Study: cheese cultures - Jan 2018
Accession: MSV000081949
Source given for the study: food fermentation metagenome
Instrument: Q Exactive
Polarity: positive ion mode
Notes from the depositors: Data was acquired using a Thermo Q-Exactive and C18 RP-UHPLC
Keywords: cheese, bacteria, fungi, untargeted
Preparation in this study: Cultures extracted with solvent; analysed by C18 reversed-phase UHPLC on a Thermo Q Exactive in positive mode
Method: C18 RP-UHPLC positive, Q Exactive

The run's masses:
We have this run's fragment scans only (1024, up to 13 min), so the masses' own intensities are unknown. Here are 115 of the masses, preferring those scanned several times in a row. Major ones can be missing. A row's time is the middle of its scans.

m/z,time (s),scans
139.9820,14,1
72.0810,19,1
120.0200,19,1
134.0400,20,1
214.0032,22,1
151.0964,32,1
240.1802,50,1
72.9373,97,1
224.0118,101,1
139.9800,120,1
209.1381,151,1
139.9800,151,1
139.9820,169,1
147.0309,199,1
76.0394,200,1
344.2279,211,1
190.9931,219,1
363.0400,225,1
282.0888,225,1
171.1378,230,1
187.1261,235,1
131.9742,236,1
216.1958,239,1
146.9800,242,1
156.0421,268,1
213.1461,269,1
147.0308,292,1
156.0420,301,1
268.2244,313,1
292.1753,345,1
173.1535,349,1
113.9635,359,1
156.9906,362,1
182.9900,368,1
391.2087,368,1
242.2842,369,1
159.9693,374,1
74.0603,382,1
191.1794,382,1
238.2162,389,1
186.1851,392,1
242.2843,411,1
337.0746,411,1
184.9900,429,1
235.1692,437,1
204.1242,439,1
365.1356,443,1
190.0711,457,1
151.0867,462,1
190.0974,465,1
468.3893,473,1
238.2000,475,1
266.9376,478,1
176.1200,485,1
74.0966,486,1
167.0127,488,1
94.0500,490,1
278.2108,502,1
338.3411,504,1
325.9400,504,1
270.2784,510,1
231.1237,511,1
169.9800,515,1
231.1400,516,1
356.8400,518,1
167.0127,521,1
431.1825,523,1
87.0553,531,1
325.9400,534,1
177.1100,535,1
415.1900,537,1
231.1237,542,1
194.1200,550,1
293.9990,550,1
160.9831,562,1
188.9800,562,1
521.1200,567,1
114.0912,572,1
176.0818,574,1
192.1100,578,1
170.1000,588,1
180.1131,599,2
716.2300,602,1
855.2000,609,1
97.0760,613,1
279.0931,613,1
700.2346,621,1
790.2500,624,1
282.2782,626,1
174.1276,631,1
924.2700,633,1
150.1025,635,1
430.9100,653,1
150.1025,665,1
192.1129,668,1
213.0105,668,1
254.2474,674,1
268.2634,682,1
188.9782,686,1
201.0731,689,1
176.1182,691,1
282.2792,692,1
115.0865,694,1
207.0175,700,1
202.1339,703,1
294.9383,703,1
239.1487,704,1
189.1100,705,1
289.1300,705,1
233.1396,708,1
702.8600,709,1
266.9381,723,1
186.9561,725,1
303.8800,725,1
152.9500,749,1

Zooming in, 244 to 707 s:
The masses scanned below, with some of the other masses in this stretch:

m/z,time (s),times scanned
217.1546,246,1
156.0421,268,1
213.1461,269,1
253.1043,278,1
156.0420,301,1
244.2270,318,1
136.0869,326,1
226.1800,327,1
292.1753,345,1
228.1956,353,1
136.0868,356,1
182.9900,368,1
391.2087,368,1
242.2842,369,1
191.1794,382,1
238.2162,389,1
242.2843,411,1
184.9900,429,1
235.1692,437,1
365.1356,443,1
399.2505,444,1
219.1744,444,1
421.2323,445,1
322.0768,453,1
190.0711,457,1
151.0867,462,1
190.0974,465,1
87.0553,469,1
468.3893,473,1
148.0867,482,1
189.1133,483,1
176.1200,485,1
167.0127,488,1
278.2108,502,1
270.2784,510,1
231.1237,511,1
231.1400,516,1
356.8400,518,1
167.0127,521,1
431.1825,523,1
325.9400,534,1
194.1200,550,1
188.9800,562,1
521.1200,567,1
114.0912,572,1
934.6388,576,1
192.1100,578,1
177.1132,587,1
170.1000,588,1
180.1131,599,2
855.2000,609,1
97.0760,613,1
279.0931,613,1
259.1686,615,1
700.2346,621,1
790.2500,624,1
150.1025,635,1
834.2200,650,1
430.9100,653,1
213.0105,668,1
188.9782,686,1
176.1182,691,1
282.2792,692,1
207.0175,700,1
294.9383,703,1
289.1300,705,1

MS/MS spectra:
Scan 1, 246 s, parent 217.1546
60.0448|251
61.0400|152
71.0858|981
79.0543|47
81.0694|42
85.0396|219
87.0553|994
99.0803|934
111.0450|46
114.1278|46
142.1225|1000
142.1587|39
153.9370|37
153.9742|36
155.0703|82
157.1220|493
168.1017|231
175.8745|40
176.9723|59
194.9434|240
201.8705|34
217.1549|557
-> C10H21N2O3+; most likely C10H20N2O3 as [M+H]+. No structure assigned.

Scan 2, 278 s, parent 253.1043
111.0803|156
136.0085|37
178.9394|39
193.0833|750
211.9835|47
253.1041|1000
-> The ion is C11H18NaO5+.

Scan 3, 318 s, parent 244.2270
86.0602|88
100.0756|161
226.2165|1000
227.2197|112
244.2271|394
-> C14H30NO2+; most likely C14H29NO2 as [M+H]+. No structure assigned.

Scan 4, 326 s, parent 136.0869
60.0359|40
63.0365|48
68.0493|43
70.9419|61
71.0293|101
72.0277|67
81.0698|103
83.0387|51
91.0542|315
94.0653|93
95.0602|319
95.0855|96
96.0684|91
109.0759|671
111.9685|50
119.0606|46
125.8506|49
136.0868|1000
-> The ion is C7H10N3+.

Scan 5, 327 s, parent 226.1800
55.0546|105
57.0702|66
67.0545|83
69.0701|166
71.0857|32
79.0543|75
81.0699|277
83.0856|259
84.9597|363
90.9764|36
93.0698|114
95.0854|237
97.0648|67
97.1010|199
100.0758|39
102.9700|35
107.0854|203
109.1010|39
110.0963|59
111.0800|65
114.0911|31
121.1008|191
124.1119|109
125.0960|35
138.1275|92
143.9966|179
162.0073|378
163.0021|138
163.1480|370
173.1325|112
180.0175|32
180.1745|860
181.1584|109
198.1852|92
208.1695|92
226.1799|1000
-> The ion is C13H24NO2+.

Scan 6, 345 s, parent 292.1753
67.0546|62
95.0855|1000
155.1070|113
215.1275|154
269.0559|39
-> C13H26NO6+; most likely C13H22O6 as [M+NH4]+. No structure assigned.

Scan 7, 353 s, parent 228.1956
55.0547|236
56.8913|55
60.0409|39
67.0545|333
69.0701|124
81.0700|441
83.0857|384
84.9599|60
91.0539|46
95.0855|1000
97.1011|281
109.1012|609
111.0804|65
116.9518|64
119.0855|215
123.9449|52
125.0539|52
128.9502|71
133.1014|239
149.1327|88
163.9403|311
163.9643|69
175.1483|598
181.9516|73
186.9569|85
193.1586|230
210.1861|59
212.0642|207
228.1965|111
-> The ion is C13H26NO2+.

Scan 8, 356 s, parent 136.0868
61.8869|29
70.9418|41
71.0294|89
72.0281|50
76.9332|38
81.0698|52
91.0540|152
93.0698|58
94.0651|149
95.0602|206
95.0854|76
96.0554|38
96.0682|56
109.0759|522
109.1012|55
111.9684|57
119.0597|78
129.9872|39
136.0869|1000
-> The ion is C7H10N3+.

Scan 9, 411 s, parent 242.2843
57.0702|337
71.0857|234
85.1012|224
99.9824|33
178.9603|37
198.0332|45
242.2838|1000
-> The ion is C16H36N+.

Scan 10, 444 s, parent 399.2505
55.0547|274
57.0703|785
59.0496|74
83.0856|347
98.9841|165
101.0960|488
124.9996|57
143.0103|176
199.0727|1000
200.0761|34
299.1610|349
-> Best structure, with high confidence: Tri(butoxyethyl)phosphate, CCCCOCCOP(=O)(OCCOCCCC)OCCOCCCC (C18H39O7P, [M+H]+).
Structure candidates for C18H39O7P [M+H]+, most likely first:
- Tri(butoxyethyl)phosphate, CCCCOCCOP(=O)(OCCOCCCC)OCCOCCCC 0.97
- none of these 0.03

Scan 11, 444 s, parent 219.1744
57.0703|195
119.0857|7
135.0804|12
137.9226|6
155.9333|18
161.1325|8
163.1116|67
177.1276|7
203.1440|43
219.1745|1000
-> The ion is C15H23O+.

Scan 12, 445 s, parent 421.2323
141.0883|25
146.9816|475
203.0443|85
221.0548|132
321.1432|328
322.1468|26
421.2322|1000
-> Elutes with scan 10, and together they fit one molecule, C18H39O7P, as [M+H]+ there and [M+Na]+ here. That would make the ion C18H39NaO7P+.
Structure candidates for C18H39O7P [M+Na]+, most likely first:
- Tri(butoxyethyl)phosphate, CCCCOCCOP(=O)(OCCOCCCC)OCCOCCCC 0.17
- none of these 0.83

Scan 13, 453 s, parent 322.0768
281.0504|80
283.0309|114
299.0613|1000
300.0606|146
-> Reads as siloxane background ion.

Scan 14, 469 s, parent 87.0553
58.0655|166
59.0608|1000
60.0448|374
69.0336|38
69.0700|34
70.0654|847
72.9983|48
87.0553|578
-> C3H7N2O+; most likely C3H6N2O as [M+H]+. No structure assigned.
Structure candidates for C3H6N2O [M+H]+, most likely first:
- N-methanimidoyl-N-methylformamide, CN(C=N)C=O 0.31
- 3-aminoazetidin-2-one, NC1CNC1=O 0.07
- N-(methyliminomethyl)formamide, CN=CNC=O 0.05
- none of these 0.57

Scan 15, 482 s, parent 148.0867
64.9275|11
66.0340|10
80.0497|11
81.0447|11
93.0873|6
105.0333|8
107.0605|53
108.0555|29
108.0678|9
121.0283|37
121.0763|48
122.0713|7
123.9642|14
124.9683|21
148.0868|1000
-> The ion is C8H10N3+.

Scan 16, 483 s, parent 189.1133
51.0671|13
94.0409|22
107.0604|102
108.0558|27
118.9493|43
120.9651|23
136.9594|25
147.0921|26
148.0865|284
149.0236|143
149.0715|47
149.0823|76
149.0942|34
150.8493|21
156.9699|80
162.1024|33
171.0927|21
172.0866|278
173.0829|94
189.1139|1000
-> The ion is C10H13N4+.

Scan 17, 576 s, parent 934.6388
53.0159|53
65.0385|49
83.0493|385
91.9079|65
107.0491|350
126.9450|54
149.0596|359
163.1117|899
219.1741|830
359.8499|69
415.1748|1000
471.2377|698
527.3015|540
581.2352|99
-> [M+NH4]+ of C56H84O10; best candidate, uncertain: CC(C)(C)c1cc(CCC(=O)OCC(CO)(COC(=O)CCc2cc(C(C)(C)C)c(O)c(C(C)(C)C)c2)COC(=O)CCc2cc(C(C)(C)C)c(O)c(C(C)(C)C)c2)cc(C(C)(C)C)c1O.
Structure candidates for C56H84O10 [M+NH4]+, most likely first:
- CC(C)(C)c1cc(CCC(=O)OCC(CO)(COC(=O)CCc2cc(C(C)(C)C)c(O)c(C(C)(C)C)c2)COC(=O)CCc2cc(C(C)(C)C)c(O)c(C(C)(C)C)c2)cc(C(C)(C)C)c1O 0.65
- none of these 0.35

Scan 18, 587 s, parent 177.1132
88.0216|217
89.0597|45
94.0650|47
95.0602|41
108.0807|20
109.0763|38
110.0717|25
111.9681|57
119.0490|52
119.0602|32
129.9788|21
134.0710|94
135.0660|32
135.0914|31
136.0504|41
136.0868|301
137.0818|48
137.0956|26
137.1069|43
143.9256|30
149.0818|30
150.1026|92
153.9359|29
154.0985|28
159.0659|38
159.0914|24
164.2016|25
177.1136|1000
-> The ion is C9H13N4+.

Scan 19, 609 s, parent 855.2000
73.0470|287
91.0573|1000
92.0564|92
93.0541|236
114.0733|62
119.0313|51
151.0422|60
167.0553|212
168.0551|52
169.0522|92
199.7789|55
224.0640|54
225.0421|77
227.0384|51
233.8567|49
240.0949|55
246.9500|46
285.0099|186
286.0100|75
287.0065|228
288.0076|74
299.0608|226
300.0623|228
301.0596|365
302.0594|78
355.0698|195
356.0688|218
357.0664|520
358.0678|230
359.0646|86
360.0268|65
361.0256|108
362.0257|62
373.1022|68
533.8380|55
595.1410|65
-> No confident formula. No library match.

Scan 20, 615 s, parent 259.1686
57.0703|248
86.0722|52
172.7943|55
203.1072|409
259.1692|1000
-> C17H23O2+; most likely C17H22O2 as [M+H]+. No structure assigned.
Structure candidates for C17H22O2 [M+H]+, most likely first:
- 3-(3,5-ditert-butyl-2-hydroxyphenyl)prop-2-ynal, CC(C)(C)c1cc(C#CC=O)c(O)c(C(C)(C)C)c1 0.08
- 1-(3,5-ditert-butyl-4-hydroxyphenyl)prop-2-yn-1-one, C#CC(=O)c1cc(C(C)(C)C)c(O)c(C(C)(C)C)c1 0.03
- none of these 0.89

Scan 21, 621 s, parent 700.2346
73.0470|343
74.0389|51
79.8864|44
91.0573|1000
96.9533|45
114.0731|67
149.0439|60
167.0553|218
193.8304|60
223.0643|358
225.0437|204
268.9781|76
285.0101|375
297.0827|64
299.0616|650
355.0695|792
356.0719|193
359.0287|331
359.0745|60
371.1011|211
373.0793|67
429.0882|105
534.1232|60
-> Reads as siloxane background ion.

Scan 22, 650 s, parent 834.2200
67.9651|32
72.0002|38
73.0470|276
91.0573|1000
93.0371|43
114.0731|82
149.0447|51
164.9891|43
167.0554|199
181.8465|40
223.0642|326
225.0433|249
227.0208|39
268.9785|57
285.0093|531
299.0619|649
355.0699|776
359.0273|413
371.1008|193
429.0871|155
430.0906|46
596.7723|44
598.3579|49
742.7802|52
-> Reads as siloxane background ion.

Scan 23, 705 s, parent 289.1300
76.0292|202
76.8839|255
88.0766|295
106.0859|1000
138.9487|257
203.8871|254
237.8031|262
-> No confident formula. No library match.

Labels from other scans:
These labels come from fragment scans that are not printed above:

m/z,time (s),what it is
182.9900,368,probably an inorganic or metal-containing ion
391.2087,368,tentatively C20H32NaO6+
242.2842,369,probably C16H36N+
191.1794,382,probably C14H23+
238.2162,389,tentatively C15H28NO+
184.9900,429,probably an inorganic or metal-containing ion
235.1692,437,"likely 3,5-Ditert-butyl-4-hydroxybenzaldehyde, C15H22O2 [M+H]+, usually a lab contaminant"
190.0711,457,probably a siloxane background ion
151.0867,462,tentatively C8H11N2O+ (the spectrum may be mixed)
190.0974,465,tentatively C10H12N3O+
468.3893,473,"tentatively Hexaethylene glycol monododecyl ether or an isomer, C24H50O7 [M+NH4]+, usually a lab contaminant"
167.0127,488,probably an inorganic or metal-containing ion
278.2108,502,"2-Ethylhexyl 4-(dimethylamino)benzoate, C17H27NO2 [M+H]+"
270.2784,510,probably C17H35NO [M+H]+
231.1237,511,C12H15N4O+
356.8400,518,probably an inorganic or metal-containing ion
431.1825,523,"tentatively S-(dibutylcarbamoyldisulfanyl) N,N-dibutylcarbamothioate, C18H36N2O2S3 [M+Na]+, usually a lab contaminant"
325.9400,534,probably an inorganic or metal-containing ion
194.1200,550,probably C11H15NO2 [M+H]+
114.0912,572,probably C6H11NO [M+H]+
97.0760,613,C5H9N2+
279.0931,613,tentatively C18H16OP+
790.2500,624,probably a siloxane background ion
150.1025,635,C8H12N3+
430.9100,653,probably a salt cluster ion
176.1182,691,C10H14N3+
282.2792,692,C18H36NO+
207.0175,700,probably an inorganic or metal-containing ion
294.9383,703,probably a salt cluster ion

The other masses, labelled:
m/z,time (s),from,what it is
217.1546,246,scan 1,probably C10H20N2O3 [M+H]+
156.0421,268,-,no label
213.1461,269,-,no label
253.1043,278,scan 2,C11H18NaO5+
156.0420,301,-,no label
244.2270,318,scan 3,probably C14H29NO2 [M+H]+
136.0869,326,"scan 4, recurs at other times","C7H10N3+ (perhaps background, or a peak's tail)"
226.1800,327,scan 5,C13H24NO2+
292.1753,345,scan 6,probably C13H22O6 [M+NH4]+
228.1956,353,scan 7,C13H26NO2+
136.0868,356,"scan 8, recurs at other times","C7H10N3+ (perhaps background, or a peak's tail)"
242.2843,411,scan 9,C16H36N+
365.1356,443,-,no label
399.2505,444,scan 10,"Tri(butoxyethyl)phosphate, C18H39O7P [M+H]+, usually a lab contaminant"
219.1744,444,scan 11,C15H23O+
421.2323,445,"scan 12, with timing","probably [M+Na]+ of the molecule that gives 399.2505 (Tri(butoxyethyl)phosphate), usually a lab contaminant"
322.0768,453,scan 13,probably a siloxane background ion
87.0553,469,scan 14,probably C3H6N2O [M+H]+
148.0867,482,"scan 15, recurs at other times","C8H10N3+ (perhaps background, or a peak's tail)"
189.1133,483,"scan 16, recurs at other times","C10H13N4+ (perhaps background, or a peak's tail)"
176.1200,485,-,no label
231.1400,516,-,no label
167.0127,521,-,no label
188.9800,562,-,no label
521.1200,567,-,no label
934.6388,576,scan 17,"tentatively CC(C)(C)c1cc(CCC(=O)OCC(CO)(COC(=O)CCc2cc(C(C)(C)C)c(O)c(C(C)(C)C)c2)COC(=O)CCc2cc(C(C)(C)C)c(O)c(C(C)(C)C)c2)cc(C(C)(C)C)c1O, C56H84O10 [M+NH4]+, usually a lab contaminant"
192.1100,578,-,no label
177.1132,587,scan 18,C9H13N4+
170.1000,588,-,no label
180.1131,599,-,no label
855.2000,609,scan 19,no label
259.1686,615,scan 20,probably C17H22O2 [M+H]+
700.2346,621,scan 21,probably a siloxane background ion
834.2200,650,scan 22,probably a siloxane background ion
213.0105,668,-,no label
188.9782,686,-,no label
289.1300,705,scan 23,no label

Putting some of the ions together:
- At 444 s, 2 masses probably come from one molecule, Tri(butoxyethyl)phosphate (C18H39O7P), usually a lab contaminant: 399.2505 [M+H]+ and 421.2323 [M+Na]+.